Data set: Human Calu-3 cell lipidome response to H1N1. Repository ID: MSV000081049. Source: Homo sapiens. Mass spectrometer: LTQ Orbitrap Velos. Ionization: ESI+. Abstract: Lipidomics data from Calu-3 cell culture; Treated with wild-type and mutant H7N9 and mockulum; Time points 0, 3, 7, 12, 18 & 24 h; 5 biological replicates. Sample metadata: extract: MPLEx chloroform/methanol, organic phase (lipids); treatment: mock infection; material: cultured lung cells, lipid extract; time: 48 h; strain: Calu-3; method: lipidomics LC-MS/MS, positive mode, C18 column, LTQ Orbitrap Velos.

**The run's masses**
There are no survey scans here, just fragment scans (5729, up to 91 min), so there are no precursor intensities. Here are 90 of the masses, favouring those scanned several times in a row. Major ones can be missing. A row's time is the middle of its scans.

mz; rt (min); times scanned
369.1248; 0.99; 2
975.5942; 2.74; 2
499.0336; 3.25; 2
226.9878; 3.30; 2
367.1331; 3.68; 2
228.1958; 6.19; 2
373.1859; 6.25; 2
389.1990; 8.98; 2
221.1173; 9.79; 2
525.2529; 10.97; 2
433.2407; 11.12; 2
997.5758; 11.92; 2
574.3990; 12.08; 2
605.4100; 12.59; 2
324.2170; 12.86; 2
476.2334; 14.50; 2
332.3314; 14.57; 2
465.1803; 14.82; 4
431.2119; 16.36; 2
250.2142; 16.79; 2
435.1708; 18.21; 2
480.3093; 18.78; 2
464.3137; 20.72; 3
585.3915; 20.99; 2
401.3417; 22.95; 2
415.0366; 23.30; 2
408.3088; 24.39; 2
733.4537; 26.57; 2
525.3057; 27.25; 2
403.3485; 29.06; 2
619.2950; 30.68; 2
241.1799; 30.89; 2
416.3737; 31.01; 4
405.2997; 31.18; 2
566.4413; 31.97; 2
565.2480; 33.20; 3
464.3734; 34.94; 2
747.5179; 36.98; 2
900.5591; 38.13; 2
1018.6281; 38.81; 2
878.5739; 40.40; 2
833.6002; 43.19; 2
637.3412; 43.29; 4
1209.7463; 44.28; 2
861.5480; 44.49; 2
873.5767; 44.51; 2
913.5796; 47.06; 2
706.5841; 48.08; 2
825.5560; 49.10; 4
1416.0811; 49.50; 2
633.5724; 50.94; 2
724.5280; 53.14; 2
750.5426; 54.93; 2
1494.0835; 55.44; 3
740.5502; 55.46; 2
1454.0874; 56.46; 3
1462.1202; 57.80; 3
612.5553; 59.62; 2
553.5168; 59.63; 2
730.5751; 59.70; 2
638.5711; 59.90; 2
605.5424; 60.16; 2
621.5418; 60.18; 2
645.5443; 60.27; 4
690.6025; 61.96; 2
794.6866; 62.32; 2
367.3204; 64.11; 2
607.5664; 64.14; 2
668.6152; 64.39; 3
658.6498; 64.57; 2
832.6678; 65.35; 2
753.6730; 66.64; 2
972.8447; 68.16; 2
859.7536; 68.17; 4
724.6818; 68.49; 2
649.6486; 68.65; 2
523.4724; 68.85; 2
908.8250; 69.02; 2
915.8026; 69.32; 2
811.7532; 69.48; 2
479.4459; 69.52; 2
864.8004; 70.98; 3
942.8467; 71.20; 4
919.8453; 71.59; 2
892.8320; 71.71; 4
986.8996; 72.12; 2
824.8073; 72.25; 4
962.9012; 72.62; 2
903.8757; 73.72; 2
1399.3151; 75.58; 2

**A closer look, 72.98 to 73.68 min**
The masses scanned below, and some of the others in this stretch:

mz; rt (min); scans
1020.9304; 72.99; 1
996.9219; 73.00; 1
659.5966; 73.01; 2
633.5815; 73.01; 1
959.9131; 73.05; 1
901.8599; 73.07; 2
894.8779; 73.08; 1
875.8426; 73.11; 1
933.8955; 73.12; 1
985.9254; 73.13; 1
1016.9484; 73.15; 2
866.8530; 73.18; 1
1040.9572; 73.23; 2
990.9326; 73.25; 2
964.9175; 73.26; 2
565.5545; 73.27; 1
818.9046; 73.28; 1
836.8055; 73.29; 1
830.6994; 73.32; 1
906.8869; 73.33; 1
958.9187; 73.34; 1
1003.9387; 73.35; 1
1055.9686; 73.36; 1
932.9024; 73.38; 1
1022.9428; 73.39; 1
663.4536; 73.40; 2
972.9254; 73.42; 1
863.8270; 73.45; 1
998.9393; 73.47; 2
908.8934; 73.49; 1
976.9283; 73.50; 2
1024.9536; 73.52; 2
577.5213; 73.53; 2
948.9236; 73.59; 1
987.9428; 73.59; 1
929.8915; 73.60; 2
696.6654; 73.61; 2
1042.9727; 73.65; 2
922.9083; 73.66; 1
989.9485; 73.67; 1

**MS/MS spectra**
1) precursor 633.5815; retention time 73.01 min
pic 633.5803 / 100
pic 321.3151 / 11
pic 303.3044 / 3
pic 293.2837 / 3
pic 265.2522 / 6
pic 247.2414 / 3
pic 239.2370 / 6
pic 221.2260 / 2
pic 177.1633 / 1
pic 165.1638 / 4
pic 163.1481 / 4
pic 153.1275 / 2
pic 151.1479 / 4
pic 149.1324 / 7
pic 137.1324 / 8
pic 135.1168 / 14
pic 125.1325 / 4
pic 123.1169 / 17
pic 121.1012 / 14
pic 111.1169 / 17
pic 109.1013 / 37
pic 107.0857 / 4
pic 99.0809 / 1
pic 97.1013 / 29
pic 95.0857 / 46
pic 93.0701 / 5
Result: Best ion formula, uncertain: C41H77O4+.
Peak formulas, by exact mass: 93.0701 C7H9+; 95.0857 C7H11+; 97.1013 C7H13+; 107.0857 C8H11+; 109.1013 C8H13+; 111.1169 C8H15+; 121.1012 C9H13+; 123.1169 C9H15+; 125.1325 C9H17+; 135.1168 C10H15+; 137.1324 C10H17+; 149.1324 C11H17+; 151.1479 C11H19+; 153.1275 C10H17O+; 163.1481 C12H19+; 165.1638 C12H21+; 221.2260 C16H29+; 239.2370 C16H31O+; 247.2414 C18H31+; 265.2522 C18H33O+; 293.2837 C20H37O+; 303.3044 C22H39+; 321.3151 C22H41O+; 633.5803 C41H77O4+ (precursor)

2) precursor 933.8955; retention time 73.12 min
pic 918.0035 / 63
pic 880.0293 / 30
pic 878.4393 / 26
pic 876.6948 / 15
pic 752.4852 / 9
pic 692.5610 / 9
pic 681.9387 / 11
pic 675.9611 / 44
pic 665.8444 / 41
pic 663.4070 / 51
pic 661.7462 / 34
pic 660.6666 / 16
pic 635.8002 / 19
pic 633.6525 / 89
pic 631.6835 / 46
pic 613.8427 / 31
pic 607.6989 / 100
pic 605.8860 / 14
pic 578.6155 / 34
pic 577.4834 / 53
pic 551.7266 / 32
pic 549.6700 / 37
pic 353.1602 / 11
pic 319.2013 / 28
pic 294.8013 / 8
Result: Best ion formula, uncertain: C59H117N2O5+. Another ion of the same compound would help confirm this.

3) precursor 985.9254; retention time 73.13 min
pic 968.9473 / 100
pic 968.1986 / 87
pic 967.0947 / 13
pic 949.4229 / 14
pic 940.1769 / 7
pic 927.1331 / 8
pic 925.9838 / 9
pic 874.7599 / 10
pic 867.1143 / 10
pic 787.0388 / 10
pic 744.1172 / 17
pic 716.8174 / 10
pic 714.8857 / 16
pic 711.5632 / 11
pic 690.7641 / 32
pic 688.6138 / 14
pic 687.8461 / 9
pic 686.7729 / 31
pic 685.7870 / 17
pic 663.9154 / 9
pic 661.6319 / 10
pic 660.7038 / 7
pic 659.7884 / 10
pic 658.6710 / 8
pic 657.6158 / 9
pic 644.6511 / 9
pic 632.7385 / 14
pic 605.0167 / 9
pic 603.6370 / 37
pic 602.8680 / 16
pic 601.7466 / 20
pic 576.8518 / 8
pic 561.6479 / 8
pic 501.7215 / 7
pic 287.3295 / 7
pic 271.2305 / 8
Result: Best ion formula, uncertain: C63H121N2O5+. Another ion of the same compound would help confirm this.

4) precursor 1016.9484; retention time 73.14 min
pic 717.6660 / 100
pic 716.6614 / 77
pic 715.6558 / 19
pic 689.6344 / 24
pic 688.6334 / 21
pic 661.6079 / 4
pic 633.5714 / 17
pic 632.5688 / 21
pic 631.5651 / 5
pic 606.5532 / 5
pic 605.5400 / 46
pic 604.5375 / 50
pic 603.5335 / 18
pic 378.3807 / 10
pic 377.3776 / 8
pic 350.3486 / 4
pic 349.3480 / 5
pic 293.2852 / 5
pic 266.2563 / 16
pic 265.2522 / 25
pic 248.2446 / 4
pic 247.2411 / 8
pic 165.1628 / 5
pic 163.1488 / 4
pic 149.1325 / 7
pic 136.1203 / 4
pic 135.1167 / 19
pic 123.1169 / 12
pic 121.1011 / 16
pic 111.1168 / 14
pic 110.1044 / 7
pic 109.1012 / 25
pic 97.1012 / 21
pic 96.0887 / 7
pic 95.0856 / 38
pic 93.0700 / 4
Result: Ion formula C65H124NO6+; adduct and structure open. Class: Glycerolipids. What was isolated is the M+2 isotope of that ion.

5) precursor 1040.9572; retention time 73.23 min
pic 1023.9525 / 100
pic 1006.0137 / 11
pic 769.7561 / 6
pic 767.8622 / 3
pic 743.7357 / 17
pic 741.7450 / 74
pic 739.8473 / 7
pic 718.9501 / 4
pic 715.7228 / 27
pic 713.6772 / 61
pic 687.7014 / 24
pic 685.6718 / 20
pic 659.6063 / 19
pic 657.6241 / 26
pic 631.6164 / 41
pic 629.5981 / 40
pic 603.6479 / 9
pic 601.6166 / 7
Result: Best ion formula, uncertain: C67H126NO6+. Class: Glycerolipids.
Peak formulas, by exact mass: 685.6718 C43H89O5+; 687.7014 C47H91O2+; 713.6772 C48H89O3+; 741.7450 C51H97O2+; 1023.9525 C67H125NO5+•

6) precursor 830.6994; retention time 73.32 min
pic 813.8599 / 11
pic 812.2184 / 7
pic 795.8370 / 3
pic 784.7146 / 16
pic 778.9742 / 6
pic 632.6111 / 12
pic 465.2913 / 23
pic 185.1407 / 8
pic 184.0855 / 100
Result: Best ion formula, uncertain: C48H97NO7P+. This scan alone may not settle the call.

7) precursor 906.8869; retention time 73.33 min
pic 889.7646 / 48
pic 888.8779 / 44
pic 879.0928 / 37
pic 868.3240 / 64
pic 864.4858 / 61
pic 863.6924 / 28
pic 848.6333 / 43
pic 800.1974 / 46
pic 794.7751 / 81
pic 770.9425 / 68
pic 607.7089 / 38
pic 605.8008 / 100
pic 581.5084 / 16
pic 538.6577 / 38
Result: Best ion formula, uncertain: C58H116NO5+. This scan alone may not settle the call.

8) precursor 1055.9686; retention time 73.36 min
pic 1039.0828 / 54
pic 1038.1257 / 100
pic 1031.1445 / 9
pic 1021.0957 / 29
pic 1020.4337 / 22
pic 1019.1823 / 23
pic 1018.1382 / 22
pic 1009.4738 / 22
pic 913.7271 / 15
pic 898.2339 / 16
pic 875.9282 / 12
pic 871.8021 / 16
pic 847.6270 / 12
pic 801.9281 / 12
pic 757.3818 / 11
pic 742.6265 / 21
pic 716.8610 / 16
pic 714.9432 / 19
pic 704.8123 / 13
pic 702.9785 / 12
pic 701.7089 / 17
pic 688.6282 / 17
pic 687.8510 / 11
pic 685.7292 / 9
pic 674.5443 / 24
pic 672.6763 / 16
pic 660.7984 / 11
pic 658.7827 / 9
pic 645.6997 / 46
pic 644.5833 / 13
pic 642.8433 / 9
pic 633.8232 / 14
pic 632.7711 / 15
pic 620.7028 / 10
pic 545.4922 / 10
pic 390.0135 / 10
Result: Best ion formula, uncertain: C67H127N2O6+. Another ion of the same compound would help confirm this.

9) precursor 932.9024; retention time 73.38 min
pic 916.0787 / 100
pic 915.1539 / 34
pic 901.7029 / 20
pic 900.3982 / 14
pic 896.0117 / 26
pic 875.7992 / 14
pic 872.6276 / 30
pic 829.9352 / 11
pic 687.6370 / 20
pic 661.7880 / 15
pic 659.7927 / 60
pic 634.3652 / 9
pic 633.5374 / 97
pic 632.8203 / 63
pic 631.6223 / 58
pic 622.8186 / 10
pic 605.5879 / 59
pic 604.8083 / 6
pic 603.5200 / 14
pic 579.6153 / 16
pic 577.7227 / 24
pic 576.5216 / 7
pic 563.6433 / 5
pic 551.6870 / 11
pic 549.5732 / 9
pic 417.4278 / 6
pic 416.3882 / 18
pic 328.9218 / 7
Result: Best ion formula, uncertain: C60H118NO5+. This scan alone may not settle the call.

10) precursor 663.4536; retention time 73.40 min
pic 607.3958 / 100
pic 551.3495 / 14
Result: Ion formula C42H64O4P+; adduct and structure open. This scan alone may not settle the call.

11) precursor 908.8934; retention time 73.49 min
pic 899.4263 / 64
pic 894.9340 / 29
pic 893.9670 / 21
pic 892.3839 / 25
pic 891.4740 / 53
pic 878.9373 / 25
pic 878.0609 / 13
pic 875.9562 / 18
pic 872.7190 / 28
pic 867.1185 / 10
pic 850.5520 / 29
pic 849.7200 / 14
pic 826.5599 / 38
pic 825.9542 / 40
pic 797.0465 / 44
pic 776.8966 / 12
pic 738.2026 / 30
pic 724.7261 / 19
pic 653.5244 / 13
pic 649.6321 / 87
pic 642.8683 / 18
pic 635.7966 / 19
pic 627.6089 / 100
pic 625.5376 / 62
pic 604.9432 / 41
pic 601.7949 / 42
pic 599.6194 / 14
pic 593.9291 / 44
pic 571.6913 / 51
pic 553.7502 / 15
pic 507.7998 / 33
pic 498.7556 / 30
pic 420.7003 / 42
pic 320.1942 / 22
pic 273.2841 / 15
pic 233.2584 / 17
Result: Best ion formula, uncertain: C58H116NO5+. What was isolated is the M+2 isotope of that ion.

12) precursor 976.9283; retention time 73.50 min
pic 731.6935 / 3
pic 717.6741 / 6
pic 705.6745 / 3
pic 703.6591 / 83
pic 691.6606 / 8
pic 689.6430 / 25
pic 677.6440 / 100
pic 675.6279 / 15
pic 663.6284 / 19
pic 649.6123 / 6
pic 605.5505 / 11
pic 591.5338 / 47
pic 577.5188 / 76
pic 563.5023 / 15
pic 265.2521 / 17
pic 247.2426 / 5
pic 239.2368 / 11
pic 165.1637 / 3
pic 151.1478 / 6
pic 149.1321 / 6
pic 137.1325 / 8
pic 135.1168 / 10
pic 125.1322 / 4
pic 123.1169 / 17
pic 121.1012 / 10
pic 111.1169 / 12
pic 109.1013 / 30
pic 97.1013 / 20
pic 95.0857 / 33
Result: Level 3: TG 59:1 | C62H118O6 | [M+NH4]+.
Peak formulas, by exact mass: 95.0857 C7H11+; 97.1013 C7H13+; 109.1013 C8H13+; 111.1169 C8H15+; 121.1012 C9H13+; 123.1169 C9H15+; 125.1322 C9H17+; 135.1168 C10H15+; 137.1325 C10H17+; 149.1321 C11H17+; 151.1478 C11H19+; 239.2368 C16H31O+; 247.2426 C18H31+; 265.2521 C18H33O+; 563.5023 C36H67O4+; 577.5188 C37H69O4+; 591.5338 C38H71O4+; 605.5505 C39H73O4+; 649.6123 C42H81O4+; 663.6284 C43H83O4+; 675.6279 C44H83O4+; 677.6440 C44H85O4+; 689.6430 C45H85O4+; 691.6606 C45H87O4+; 703.6591 C46H87O4+; 717.6741 C47H89O4+

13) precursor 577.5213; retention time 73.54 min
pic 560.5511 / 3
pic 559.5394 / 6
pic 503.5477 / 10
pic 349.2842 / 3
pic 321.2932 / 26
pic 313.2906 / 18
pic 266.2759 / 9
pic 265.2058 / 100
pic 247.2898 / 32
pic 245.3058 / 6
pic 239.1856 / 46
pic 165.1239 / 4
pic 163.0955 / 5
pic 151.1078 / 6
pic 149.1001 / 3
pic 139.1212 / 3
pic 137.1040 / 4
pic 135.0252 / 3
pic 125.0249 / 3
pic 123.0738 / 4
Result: Ion formula C37H69O4+; adduct and structure open. This scan alone may not settle the call.

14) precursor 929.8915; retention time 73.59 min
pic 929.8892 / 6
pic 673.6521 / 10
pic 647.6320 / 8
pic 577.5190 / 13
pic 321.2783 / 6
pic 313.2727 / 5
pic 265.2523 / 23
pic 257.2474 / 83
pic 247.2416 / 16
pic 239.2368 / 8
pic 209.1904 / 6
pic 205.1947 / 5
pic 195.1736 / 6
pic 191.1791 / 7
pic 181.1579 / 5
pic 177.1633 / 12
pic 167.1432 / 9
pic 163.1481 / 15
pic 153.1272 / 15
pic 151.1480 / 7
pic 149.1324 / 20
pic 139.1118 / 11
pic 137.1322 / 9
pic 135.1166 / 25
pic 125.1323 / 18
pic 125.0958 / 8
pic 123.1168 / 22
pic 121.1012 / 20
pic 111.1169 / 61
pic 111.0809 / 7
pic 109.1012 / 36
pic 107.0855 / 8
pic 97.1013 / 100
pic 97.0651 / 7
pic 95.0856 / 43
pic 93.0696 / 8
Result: Ion C61H117O5+, likely [M+H]+ of C61H116O5; structure open.
Peak formulas, by exact mass: 93.0696 C7H9+; 95.0856 C7H11+; 97.0651 C6H9O+; 97.1013 C7H13+; 107.0855 C8H11+; 109.1012 C8H13+; 111.0809 C7H11O+; 111.1169 C8H15+; 121.1012 C9H13+; 123.1168 C9H15+; 125.0958 C8H13O+; 125.1323 C9H17+; 135.1166 C10H15+; 137.1322 C10H17+; 139.1118 C9H15O+; 149.1324 C11H17+; 151.1480 C11H19+; 153.1272 C10H17O+; 163.1481 C12H19+; 167.1432 C11H19O+; 177.1633 C13H21+; 181.1579 C12H21O+; 191.1791 C14H23+; 195.1736 C13H23O+; 205.1947 C15H25+; 209.1904 C14H25O+; 239.2368 C16H31O+; 247.2416 C18H31+; 257.2474 C16H33O2+; 265.2523 C18H33O+; 313.2727 C19H37O3+; 321.2783 C21H37O2+; 577.5190 C37H69O4+; 647.6320 C43H83O3+; 673.6521 C45H85O3+; 929.8892 C61H117O5+ (precursor)

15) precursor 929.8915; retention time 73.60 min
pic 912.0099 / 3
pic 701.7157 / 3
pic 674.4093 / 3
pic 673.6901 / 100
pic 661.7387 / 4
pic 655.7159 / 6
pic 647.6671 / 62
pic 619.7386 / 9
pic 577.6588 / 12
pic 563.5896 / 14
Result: Best ion formula, uncertain: C61H117O5+. This scan alone may not settle the call.

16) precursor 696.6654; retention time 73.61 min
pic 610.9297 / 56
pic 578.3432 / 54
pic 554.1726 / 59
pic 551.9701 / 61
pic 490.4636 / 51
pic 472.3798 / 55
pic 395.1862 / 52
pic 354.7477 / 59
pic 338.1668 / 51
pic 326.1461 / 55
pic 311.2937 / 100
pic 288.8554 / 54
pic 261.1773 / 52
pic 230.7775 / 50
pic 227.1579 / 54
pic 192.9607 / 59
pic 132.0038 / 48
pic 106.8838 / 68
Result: Best ion formula, uncertain: C47H86NO2+.

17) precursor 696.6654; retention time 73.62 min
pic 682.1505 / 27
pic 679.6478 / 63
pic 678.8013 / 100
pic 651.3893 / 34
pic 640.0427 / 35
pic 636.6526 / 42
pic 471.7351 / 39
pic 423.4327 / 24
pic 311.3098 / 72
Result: Best ion formula, uncertain: C47H86NO2+. This scan alone may not settle the call.

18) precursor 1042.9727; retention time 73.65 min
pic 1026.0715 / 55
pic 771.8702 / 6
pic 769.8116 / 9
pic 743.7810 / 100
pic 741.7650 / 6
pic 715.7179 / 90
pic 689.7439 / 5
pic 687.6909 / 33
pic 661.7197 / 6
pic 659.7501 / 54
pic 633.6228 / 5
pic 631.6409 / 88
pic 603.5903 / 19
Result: Best ion formula, uncertain: C67H128NO6+.

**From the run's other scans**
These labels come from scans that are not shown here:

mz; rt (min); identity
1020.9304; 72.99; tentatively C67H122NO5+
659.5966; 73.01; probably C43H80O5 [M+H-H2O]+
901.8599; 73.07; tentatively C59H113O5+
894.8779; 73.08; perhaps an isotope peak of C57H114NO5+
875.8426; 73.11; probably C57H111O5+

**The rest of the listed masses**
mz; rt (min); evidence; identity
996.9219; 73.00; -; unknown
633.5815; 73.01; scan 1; tentatively C41H77O4+
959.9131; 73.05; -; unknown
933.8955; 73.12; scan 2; tentatively C59H117N2O5+
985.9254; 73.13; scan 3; tentatively C63H121N2O5+
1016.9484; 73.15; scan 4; perhaps an isotope peak of C65H124NO6+
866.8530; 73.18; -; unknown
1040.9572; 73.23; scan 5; tentatively C67H126NO6+
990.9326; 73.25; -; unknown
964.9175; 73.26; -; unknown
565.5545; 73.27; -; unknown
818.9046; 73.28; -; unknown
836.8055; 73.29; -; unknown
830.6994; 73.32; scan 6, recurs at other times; tentatively C48H97NO7P+ (perhaps background, or a peak's tail)
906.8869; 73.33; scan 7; tentatively C58H116NO5+
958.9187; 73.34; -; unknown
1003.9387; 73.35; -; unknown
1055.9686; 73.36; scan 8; tentatively C67H127N2O6+
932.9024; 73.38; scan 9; tentatively C60H118NO5+
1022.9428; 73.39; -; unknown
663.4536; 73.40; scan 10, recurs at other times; probably C42H64O4P+ (perhaps background, or a peak's tail)
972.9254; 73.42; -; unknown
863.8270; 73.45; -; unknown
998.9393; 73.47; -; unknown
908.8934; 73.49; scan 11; perhaps an isotope peak of C58H116NO5+
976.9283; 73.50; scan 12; TG 59:1, C62H118O6 [M+NH4]+
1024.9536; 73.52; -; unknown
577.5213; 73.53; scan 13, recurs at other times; probably C37H69O4+ (perhaps background, or a peak's tail)
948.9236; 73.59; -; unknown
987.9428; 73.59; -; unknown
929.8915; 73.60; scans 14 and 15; probably C61H116O5 [M+H]+
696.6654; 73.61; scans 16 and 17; tentatively C47H86NO2+
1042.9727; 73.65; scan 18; tentatively C67H128NO6+
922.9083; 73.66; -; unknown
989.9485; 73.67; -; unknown